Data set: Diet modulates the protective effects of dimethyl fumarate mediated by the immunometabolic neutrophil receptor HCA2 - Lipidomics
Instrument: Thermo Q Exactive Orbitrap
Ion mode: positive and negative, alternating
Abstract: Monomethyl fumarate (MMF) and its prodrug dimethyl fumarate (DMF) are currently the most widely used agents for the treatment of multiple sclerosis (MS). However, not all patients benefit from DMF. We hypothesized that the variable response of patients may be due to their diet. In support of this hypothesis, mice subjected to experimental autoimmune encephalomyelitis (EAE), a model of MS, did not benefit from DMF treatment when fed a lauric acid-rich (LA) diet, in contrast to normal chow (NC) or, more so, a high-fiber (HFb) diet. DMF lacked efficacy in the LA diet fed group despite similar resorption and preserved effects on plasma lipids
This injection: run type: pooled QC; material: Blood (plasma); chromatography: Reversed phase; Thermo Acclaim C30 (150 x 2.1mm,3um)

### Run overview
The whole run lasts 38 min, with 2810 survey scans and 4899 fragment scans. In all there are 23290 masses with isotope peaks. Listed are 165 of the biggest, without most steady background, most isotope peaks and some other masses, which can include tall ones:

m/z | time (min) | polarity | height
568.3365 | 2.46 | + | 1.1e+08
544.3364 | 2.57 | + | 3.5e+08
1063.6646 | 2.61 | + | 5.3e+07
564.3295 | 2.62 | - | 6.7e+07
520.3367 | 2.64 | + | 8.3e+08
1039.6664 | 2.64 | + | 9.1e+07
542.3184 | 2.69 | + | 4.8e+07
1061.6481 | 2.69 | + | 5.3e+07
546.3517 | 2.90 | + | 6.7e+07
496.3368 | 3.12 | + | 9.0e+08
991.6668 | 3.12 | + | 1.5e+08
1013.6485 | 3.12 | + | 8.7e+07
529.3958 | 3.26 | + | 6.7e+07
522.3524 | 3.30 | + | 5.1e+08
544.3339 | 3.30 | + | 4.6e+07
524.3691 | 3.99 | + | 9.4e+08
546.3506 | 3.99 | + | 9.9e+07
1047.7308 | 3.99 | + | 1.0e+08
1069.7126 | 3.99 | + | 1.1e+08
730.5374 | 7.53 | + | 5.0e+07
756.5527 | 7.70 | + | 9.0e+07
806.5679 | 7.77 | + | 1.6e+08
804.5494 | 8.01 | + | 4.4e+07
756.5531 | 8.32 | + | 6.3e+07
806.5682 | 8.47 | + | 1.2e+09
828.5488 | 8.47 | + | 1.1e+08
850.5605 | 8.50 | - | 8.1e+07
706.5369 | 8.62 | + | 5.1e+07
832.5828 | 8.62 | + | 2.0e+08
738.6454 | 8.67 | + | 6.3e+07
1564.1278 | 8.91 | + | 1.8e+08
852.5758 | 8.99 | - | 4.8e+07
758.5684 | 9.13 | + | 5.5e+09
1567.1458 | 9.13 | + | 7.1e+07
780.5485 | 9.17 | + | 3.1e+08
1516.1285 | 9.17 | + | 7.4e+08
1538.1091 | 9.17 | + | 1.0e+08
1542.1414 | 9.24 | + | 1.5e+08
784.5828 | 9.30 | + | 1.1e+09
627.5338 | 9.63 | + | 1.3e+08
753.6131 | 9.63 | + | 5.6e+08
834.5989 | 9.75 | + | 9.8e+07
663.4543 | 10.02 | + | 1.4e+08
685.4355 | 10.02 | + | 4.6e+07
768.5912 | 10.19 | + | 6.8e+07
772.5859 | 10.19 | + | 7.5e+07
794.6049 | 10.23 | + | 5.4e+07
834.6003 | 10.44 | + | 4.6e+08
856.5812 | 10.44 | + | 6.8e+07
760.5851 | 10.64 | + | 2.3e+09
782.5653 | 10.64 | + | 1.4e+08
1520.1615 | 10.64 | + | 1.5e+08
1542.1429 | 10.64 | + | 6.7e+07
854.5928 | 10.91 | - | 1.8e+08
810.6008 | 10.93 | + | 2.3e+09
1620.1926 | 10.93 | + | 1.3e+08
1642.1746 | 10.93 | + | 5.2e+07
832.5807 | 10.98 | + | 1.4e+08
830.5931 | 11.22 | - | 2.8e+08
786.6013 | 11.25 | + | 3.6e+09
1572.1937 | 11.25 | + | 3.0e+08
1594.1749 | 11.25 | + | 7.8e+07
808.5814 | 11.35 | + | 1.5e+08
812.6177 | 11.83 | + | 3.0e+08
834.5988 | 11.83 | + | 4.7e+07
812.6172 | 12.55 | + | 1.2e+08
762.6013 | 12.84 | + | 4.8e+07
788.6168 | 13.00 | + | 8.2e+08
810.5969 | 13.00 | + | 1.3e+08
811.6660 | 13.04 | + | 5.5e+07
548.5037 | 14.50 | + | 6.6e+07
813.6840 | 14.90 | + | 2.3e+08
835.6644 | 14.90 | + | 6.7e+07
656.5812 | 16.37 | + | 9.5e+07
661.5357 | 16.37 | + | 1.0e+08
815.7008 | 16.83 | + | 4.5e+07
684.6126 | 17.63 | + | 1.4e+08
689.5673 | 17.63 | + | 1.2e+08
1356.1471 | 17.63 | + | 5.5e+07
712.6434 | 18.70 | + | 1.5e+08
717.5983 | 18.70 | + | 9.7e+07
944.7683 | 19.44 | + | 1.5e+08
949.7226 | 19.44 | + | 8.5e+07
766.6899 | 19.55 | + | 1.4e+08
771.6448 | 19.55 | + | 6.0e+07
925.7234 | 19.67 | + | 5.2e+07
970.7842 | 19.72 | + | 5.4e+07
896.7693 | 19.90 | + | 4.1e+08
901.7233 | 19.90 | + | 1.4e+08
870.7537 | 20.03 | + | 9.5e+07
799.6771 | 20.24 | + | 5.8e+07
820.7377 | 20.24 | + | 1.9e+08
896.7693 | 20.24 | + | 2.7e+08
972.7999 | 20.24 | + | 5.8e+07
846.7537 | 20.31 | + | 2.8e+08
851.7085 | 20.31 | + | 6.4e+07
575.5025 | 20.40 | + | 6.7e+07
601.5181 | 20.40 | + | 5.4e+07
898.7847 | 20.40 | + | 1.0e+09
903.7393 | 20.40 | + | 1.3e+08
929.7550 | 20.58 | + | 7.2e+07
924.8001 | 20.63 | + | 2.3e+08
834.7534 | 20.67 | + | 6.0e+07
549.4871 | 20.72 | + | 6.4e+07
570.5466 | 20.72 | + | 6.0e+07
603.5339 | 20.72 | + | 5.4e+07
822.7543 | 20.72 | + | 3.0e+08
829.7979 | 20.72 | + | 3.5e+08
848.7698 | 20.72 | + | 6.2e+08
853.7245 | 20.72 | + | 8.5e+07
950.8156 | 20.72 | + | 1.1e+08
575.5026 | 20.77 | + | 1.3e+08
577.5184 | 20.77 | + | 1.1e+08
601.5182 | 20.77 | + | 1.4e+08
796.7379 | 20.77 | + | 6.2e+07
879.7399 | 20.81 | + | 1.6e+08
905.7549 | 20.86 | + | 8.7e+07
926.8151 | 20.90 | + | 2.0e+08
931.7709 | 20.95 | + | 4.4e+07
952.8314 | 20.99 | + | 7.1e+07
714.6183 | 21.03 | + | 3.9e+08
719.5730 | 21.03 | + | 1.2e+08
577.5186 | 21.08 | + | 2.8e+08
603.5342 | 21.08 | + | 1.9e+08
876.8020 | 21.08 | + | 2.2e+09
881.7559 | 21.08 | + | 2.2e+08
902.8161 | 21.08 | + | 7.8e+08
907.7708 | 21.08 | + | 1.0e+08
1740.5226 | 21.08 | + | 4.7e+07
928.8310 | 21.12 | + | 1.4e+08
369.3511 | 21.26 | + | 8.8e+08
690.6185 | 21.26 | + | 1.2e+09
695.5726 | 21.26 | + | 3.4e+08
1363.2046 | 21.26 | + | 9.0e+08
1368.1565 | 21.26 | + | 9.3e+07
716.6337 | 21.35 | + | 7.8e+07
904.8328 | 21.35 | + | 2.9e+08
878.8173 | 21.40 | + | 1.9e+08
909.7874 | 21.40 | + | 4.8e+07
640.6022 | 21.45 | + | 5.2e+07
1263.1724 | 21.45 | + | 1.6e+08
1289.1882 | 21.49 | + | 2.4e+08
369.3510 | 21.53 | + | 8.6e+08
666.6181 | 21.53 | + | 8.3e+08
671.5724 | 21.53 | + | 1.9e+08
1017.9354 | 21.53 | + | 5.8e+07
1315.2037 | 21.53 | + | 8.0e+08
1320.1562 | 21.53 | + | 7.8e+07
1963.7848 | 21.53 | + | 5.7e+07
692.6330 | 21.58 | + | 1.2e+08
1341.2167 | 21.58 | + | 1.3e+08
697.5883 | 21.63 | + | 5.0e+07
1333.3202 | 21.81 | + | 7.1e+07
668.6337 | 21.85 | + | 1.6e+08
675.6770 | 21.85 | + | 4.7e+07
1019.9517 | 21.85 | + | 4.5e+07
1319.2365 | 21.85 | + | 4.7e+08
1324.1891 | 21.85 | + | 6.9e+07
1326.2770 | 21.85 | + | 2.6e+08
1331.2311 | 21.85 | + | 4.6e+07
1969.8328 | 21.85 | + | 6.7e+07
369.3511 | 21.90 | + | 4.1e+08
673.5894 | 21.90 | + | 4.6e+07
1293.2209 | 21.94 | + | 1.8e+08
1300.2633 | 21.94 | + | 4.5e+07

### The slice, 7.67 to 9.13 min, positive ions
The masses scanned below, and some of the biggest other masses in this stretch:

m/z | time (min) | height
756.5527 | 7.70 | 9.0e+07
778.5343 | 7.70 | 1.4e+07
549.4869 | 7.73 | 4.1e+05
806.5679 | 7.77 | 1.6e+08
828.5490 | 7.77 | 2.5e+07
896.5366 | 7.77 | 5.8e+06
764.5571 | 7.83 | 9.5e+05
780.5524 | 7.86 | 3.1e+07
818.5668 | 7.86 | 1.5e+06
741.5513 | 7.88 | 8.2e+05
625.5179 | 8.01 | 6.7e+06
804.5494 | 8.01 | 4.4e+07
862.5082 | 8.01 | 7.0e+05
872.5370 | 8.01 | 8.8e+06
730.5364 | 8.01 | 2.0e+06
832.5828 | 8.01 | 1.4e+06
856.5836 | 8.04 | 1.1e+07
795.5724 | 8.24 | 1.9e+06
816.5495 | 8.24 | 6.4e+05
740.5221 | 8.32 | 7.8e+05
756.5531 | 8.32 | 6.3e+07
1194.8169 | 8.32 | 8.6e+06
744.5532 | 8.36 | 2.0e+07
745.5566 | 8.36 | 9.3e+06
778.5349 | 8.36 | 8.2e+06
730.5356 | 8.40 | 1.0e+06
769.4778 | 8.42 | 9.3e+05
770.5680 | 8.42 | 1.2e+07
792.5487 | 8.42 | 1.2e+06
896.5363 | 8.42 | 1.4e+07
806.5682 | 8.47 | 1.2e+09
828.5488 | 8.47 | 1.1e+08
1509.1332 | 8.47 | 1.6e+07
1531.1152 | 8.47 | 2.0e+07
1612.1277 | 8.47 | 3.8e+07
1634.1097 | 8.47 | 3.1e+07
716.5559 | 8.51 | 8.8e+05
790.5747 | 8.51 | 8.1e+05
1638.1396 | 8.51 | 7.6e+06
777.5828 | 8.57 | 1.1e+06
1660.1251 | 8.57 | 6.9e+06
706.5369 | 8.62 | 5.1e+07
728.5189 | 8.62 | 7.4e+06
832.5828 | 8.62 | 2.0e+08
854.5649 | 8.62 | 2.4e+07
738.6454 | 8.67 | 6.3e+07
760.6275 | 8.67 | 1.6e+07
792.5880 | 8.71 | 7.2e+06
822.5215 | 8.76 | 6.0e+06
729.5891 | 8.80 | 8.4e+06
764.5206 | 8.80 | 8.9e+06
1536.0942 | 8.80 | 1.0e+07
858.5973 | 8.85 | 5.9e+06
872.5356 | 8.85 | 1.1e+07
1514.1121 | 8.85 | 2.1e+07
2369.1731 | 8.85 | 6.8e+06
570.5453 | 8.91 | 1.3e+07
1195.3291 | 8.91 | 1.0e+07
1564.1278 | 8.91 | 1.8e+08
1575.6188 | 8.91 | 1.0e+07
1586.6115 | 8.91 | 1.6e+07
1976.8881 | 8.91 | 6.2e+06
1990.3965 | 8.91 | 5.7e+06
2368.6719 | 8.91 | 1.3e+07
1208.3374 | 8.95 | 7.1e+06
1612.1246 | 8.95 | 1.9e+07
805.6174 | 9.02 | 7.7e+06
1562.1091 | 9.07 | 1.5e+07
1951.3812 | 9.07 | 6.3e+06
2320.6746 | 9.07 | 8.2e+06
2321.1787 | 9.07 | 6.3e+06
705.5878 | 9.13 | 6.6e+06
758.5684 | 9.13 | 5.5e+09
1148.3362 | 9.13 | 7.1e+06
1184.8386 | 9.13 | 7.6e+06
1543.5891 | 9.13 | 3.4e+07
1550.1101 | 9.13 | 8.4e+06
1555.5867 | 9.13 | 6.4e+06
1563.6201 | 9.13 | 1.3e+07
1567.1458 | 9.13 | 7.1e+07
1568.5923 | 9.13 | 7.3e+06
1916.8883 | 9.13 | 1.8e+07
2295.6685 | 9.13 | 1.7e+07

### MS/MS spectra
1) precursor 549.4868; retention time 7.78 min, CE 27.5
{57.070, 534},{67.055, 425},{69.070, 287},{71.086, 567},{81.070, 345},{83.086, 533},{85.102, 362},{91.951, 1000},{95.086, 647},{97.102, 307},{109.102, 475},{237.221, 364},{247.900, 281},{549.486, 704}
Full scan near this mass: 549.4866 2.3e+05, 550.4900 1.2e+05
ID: The ion is C35H65O4+. This scan alone may not settle the call.
Peak assignments: 549.486: C35H65O4+ (precursor); 237.221: C16H29O+; 109.102: C8H13+; 97.102: C7H13+; 95.086: C7H11+; 85.102: C6H13+; 83.086: C6H11+; 81.070: C6H9+; 71.086: C5H11+; 69.070: C5H9+; 67.055: C5H7+; 57.070: C4H9+

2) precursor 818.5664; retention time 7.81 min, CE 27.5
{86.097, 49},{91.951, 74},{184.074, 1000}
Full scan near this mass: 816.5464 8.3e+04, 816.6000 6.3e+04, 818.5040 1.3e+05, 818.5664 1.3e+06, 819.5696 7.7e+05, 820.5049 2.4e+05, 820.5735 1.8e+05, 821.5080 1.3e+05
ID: Tentative composition C47H81NO8P+.
Peak assignments: 184.074: C5H15NO4P+; 86.097: C5H12N+

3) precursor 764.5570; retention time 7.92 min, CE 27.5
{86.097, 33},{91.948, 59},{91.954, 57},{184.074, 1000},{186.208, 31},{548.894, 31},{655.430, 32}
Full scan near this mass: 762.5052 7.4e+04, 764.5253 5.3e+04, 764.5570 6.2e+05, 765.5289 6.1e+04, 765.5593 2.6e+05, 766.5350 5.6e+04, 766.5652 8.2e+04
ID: Lipid: PC O-36:6 (C44H78NO7P, [M+H]+).
Peak assignments: 184.074: C5H15NO4P+

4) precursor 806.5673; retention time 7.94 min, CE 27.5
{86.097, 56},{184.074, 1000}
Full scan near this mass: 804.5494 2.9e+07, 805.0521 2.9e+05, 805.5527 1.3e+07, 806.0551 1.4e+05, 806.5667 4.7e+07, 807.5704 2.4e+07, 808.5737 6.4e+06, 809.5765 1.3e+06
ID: Fragments are those of a phosphatidylcholine. Mass fits PC 38:6, C46H80NO8P, as [M+H]+.
Peak assignments: 184.074: C5H15NO4P+; 86.097: C5H12N+

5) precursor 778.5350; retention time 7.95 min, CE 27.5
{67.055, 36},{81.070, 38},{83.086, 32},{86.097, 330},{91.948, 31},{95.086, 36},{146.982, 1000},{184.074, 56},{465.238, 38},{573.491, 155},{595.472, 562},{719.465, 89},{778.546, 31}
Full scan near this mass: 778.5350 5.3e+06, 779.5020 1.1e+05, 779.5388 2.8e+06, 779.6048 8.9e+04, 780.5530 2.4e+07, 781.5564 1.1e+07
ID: Likely formula C42H78NO8P ([M+Na]+, ion C42H78NNaO8P+).
Peak assignments: 778.546: C42H78NNaO8P+ (precursor); 719.465: C39H69NaO8P+ loss of C3H9N; 146.982: C2H5NaO4P+; 86.097: C5H12N+

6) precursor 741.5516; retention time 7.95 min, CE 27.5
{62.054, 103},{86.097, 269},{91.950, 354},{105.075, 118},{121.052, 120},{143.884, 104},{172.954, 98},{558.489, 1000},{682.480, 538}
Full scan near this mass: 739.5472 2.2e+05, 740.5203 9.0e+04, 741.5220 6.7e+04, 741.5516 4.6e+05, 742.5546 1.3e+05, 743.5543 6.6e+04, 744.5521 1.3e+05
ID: Tentative composition C39H79N2NaO7P+.
Peak assignments: 682.480: C36H70NNaO7P+ loss of C3H9N; 86.097: C5H12N+

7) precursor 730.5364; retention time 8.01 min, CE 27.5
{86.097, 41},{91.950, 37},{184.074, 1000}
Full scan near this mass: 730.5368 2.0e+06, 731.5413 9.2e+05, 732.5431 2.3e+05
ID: PC 32:2, C40H76NO8P, [M+H]+; phosphatidylcholine by its class-specific fragments. Sum composition; the individual chains are not resolved.
Peak assignments: 184.074: C5H15NO4P+; 86.097: C5H12N+

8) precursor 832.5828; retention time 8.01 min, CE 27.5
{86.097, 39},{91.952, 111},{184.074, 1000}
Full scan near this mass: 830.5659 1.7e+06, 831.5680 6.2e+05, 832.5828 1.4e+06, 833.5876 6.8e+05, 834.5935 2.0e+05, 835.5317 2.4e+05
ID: Fragments are those of a phosphatidylcholine. Mass fits PC 40:7, C48H82NO8P, as [M+H]+. Sum composition; the individual chains are not resolved.
Peak assignments: 184.074: C5H15NO4P+

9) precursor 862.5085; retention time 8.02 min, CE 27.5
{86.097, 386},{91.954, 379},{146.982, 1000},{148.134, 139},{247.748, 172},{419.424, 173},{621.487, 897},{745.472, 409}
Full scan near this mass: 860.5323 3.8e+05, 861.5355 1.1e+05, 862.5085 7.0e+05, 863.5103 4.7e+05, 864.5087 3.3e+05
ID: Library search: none. No confident formula.

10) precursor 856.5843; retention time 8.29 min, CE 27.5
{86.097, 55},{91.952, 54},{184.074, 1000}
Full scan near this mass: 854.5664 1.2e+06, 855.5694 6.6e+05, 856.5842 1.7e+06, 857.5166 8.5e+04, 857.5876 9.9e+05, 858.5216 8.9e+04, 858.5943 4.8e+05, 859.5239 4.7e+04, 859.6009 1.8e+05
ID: Fragments are those of a phosphatidylcholine. Mass fits PC 42:9, C50H82NO8P, as [M+H]+. Only the total of carbons and double bonds is known.
Peak assignments: 184.074: C5H15NO4P+; 86.097: C5H12N+

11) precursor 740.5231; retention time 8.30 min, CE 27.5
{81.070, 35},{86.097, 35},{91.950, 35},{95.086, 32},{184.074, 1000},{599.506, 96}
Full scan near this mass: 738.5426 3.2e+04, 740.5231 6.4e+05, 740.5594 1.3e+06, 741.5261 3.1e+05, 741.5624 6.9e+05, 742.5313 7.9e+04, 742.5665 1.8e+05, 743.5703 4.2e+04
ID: The ion is C41H75NO8P+.
Peak assignments: 599.506: C39H67O4+; 184.074: C5H15NO4P+

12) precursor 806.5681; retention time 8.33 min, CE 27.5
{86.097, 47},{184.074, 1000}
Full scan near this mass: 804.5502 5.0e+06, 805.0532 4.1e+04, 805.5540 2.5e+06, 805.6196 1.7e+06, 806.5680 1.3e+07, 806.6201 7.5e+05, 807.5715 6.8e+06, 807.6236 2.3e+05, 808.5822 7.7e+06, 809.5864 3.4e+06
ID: Lipid PC 38:6 (C46H80NO8P, [M+H]+); chains and positions are not fixed.
Peak assignments: 184.074: C5H15NO4P+; 86.097: C5H12N+

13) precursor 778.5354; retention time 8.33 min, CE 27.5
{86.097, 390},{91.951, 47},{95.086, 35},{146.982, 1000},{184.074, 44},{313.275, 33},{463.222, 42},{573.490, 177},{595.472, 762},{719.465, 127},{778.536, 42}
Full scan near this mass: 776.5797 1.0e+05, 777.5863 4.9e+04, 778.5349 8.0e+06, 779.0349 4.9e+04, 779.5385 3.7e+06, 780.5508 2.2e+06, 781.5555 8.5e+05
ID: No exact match. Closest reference: PC 34:1 ([M+Na]+ 782.5670), shifted by -4.0313 (-H4). That gives C42H78NO8P ([M+Na]+). Probably four fewer hydrogens (two more double bonds or rings); the site is not known. The formula is firmer than the structure.
Peak assignments: 778.536: C42H78NNaO8P+ (precursor); 719.465: C39H69NaO8P+ loss of C3H9N; 463.222: C23H37NaO6P+; 146.982: C2H5NaO4P+; 95.086: C7H11+; 86.097: C5H12N+

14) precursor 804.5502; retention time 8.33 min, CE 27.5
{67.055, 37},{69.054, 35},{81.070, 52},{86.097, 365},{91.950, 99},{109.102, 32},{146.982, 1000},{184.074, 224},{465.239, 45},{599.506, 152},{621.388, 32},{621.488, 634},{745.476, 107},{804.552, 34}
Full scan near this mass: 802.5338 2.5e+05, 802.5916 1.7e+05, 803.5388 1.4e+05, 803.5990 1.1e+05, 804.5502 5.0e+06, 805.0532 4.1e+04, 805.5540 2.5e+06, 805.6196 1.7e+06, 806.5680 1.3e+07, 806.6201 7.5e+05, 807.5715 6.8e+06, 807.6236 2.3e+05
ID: Likely formula C44H80NO8P ([M+Na]+, ion C44H80NNaO8P+). Class: Glycerophospholipids.
Peak assignments: 804.552: C44H80NNaO8P+ (precursor); 745.476: C41H71NaO8P+ loss of C3H9N; 146.982: C2H5NaO4P+; 86.097: C5H12N+; 81.070: C6H9+

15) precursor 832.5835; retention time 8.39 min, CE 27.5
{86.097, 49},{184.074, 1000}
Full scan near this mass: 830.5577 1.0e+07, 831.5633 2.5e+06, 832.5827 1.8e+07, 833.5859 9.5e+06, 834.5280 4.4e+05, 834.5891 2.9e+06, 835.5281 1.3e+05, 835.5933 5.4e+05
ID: phosphatidylcholine; PC 40:7; C48H82NO8P; [M+H]+.
Peak assignments: 184.074: C5H15NO4P+; 86.097: C5H12N+

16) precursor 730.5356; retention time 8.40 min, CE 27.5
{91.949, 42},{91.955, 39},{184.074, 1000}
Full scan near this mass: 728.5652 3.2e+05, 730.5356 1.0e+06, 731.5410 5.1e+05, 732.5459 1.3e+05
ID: PC 32:2, C40H76NO8P, [M+H]+; phosphatidylcholine by its class-specific fragments.
Peak assignments: 184.074: C5H15NO4P+

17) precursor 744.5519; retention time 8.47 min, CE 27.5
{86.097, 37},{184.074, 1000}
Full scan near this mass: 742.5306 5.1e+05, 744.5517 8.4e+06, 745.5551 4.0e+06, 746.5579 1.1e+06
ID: Likely formula C41H78NO8P ([M+H]+, ion C41H79NO8P+).
Peak assignments: 184.074: C5H15NO4P+

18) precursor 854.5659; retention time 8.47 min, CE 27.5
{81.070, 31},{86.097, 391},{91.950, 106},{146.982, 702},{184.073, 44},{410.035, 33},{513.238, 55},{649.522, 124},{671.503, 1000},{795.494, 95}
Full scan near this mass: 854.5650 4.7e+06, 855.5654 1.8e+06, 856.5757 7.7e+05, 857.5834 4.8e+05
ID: Elutes with scan 15, and the two masses fit one molecule, C48H82NO8P, as [M+H]+ there and [M+Na]+ here. That would make the ion C48H82NNaO8P+.
Peak assignments: 795.494: C45H73NaO8P+ loss of C3H9N; 513.238: C27H39NaO6P+; 146.982: C2H5NaO4P+; 86.097: C5H12N+

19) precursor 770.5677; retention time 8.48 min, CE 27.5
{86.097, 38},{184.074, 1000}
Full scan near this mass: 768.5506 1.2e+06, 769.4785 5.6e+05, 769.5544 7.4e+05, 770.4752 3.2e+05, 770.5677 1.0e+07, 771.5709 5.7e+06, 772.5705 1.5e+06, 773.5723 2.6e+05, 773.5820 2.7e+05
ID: The ion is C43H81NO8P+.
Peak assignments: 184.074: C5H15NO4P+

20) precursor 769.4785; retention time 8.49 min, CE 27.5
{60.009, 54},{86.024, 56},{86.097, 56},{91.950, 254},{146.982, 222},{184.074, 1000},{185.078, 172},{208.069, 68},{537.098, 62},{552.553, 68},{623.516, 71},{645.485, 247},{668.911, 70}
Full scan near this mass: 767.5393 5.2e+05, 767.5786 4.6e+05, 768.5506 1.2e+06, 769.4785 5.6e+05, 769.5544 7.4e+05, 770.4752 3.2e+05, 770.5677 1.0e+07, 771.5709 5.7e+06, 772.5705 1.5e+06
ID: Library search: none. No confident formula. The spectrum may be mixed.

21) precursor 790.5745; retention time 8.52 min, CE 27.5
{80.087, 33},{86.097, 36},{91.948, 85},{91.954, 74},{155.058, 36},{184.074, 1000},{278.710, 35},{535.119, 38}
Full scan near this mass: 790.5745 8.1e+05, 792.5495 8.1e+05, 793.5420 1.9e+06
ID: Lipid: PC O-38:7 (C46H80NO7P, [M+H]+). Only the total of carbons and double bonds is known.
Peak assignments: 184.074: C5H15NO4P+

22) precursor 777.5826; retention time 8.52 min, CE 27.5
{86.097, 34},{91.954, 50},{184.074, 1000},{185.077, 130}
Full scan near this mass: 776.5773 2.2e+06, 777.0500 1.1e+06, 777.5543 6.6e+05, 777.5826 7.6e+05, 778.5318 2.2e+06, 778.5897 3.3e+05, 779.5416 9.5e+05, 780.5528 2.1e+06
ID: Tentatively the lipid PC 34:1;O (C42H82NO9P, [M+H]+). What was isolated is the M+1 isotope of that ion.

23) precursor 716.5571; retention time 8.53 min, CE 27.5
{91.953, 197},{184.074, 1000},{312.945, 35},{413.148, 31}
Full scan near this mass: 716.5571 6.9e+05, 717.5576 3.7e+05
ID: Lipid: PC O-32:2 (C40H78NO7P, [M+H]+). Sum composition; the individual chains are not resolved.
Peak assignments: 184.074: C5H15NO4P+

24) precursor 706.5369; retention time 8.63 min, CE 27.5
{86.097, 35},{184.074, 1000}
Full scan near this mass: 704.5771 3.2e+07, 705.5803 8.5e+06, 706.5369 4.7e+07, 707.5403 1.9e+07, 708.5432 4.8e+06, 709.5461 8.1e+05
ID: Lipid PC 30:0 (C38H76NO8P, [M+H]+); chains and positions are not fixed.
Peak assignments: 184.074: C5H15NO4P+

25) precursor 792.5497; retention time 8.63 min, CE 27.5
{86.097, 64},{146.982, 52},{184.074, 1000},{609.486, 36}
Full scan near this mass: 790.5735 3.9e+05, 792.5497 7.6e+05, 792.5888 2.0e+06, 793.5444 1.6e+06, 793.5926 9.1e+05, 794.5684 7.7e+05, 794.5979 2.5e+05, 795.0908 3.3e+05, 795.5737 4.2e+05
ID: Tentative composition C45H79NO8P+.
Peak assignments: 184.074: C5H15NO4P+; 86.097: C5H12N+

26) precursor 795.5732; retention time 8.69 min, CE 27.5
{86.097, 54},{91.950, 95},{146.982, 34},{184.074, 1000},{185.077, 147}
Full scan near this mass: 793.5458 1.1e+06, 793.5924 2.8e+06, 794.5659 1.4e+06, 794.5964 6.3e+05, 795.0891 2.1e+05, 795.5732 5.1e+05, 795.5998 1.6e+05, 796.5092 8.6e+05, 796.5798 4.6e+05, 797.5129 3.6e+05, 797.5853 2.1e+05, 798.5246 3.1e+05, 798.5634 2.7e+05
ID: Tentative composition C45H81NO8P+.

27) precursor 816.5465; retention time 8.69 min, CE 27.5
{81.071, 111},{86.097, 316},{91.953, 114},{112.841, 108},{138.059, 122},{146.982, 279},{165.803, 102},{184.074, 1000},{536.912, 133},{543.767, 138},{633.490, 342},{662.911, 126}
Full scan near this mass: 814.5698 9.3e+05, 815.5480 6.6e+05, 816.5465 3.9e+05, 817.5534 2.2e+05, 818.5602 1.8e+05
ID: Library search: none. No confident formula.

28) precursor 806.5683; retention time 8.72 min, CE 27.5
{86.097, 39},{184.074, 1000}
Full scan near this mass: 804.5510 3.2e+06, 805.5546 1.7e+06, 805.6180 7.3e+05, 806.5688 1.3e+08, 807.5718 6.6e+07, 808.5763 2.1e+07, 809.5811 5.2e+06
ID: Lipid PC 38:6 (C46H80NO8P, [M+H]+); chains and positions are not fixed.
Peak assignments: 184.074: C5H15NO4P+

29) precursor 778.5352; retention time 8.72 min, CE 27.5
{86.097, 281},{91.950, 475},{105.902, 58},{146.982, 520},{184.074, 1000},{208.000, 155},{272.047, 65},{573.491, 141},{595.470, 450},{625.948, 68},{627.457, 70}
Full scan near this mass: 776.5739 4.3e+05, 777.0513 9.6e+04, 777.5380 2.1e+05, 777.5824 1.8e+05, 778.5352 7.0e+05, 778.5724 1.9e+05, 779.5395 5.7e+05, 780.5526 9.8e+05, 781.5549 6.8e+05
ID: The ion is C42H78NNaO8P+.
Peak assignments: 208.000: C3H8NNaO6P+; 146.982: C2H5NaO4P+; 86.097: C5H12N+

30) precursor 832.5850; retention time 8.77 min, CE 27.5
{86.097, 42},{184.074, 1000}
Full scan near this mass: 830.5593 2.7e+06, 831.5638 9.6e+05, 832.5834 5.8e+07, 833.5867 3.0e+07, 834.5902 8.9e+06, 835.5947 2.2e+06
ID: Likely formula C48H82NO8P ([M+H]+, ion C48H83NO8P+).
Peak assignments: 184.074: C5H15NO4P+; 86.097: C5H12N+

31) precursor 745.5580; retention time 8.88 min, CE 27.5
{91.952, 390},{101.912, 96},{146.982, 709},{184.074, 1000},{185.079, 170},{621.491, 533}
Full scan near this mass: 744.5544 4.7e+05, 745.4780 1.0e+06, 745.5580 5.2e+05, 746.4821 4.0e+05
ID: Tentative composition C41H79NO8P+. The spectrum may be mixed.

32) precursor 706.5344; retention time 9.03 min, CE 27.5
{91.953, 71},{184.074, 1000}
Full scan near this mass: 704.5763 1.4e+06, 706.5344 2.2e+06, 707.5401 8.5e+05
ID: PC 30:0, C38H76NO8P, [M+H]+; phosphatidylcholine by its class-specific fragments.
Peak assignments: 184.074: C5H15NO4P+

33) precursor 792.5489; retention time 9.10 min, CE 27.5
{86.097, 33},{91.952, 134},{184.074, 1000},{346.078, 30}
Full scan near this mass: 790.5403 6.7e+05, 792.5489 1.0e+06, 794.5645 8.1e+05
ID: Tentative composition C45H79NO8P+.
Peak assignments: 184.074: C5H15NO4P+

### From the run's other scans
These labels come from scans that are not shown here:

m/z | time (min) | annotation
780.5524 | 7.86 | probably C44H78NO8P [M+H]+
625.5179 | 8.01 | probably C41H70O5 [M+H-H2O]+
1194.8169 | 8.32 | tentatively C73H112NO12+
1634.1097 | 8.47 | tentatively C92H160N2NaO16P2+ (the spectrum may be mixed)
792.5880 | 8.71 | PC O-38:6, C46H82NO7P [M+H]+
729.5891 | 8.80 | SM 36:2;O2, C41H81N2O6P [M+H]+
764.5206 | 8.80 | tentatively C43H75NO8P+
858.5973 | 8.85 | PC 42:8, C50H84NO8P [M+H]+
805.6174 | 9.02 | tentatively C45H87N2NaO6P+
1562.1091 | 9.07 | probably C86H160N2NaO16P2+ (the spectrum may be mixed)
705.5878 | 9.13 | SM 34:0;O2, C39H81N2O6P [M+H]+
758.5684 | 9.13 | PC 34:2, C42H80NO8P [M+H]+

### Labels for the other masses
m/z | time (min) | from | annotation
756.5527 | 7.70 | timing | probably [M+H]+ of the molecule that gives 778.5343 (C42H78NO8P)
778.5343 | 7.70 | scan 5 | probably C42H78NO8P [M+Na]+
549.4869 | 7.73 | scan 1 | probably C35H65O4+
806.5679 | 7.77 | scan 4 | PC 38:6, C46H80NO8P [M+H]+
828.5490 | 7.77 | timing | probably [M+Na]+ of the molecule that gives 806.5679 (PC 38:6)
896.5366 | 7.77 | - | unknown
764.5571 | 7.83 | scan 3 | PC O-36:6, C44H78NO7P [M+H]+
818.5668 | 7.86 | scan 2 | tentatively C47H81NO8P+
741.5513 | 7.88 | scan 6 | tentatively C39H79N2NaO7P+
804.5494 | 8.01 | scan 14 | probably C44H80NO8P [M+Na]+
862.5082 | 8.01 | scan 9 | unknown
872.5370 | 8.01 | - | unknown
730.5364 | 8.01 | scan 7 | PC 32:2, C40H76NO8P [M+H]+
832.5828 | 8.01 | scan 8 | PC 40:7, C48H82NO8P [M+H]+
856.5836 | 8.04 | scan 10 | PC 42:9, C50H82NO8P [M+H]+
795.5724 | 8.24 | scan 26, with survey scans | probably an isotope peak of 794.5687
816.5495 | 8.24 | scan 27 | unknown
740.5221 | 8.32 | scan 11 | C41H75NO8P+
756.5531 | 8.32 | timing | probably [M+H]+ of the molecule that gives 778.5349 (C42H78NO8P)
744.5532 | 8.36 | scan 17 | probably C41H78NO8P [M+H]+
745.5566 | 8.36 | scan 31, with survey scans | probably an isotope peak of 744.5532
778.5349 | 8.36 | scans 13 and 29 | probably C42H78NO8P [M+Na]+
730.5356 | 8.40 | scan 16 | PC 32:2, C40H76NO8P [M+H]+
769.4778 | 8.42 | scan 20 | unknown
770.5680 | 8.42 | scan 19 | C43H81NO8P+
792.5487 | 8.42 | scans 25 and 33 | tentatively C45H79NO8P+
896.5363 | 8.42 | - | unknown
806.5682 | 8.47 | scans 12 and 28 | PC 38:6, C46H80NO8P [M+H]+
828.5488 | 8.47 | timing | probably [M+Na]+ of the molecule that gives 806.5682 (PC 38:6)
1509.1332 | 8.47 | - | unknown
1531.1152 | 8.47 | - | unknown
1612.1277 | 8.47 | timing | probably [2M+H]+ of the molecule that gives 806.5682 (PC 38:6)
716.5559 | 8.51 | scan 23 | PC O-32:2, C40H78NO7P [M+H]+
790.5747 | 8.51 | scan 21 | PC O-38:7, C46H80NO7P [M+H]+
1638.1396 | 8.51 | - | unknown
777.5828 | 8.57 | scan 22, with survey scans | probably an isotope peak of 776.5771
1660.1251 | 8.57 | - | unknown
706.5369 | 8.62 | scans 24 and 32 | PC 30:0, C38H76NO8P [M+H]+
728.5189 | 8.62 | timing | probably [M+Na]+ of the molecule that gives 706.5369 (PC 30:0)
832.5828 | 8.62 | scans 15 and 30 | PC 40:7, C48H82NO8P [M+H]+
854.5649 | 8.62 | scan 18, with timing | probably [M+Na]+ of the molecule that gives 832.5828 (PC 40:7)
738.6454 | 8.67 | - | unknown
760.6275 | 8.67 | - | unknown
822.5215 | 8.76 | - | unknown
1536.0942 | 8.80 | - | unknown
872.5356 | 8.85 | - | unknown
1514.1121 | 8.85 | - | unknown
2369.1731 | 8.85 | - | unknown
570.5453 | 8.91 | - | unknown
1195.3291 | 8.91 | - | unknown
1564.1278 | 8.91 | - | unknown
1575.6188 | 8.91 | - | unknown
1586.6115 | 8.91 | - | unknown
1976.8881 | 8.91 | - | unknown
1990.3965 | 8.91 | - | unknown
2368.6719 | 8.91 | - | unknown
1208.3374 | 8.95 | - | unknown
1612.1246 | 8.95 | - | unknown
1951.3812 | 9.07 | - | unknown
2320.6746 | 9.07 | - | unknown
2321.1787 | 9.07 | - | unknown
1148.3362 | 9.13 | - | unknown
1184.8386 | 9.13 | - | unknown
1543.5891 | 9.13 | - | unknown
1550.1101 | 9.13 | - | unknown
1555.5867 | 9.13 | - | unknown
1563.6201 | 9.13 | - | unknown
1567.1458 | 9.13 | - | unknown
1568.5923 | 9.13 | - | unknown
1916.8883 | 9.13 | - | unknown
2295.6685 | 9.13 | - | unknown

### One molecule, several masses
- At 7.70 min, 2 masses probably come from one molecule, C42H78NO8P: 778.5343 [M+Na]+ and 756.5527 [M+H]+.
- At 7.77 min, 2 masses probably come from one molecule, PC 38:6 (C46H80NO8P): 806.5679 [M+H]+ and 828.5490 [M+Na]+.
- At 8.36 min, 2 masses probably come from one molecule, C42H78NO8P: 778.5349 [M+Na]+ and 756.5531 [M+H]+.
- At 8.47 min, 3 masses probably come from one molecule, PC 38:6 (C46H80NO8P): 806.5682 [M+H]+, 828.5488 [M+Na]+ and 1612.1277 [2M+H]+.
- At 8.62 min, 2 masses probably come from one molecule, PC 40:7 (C48H82NO8P): 832.5828 [M+H]+ and 854.5649 [M+Na]+.
- At 8.62 min, 2 masses probably come from one molecule, PC 30:0 (C38H76NO8P): 706.5369 [M+H]+ and 728.5189 [M+Na]+.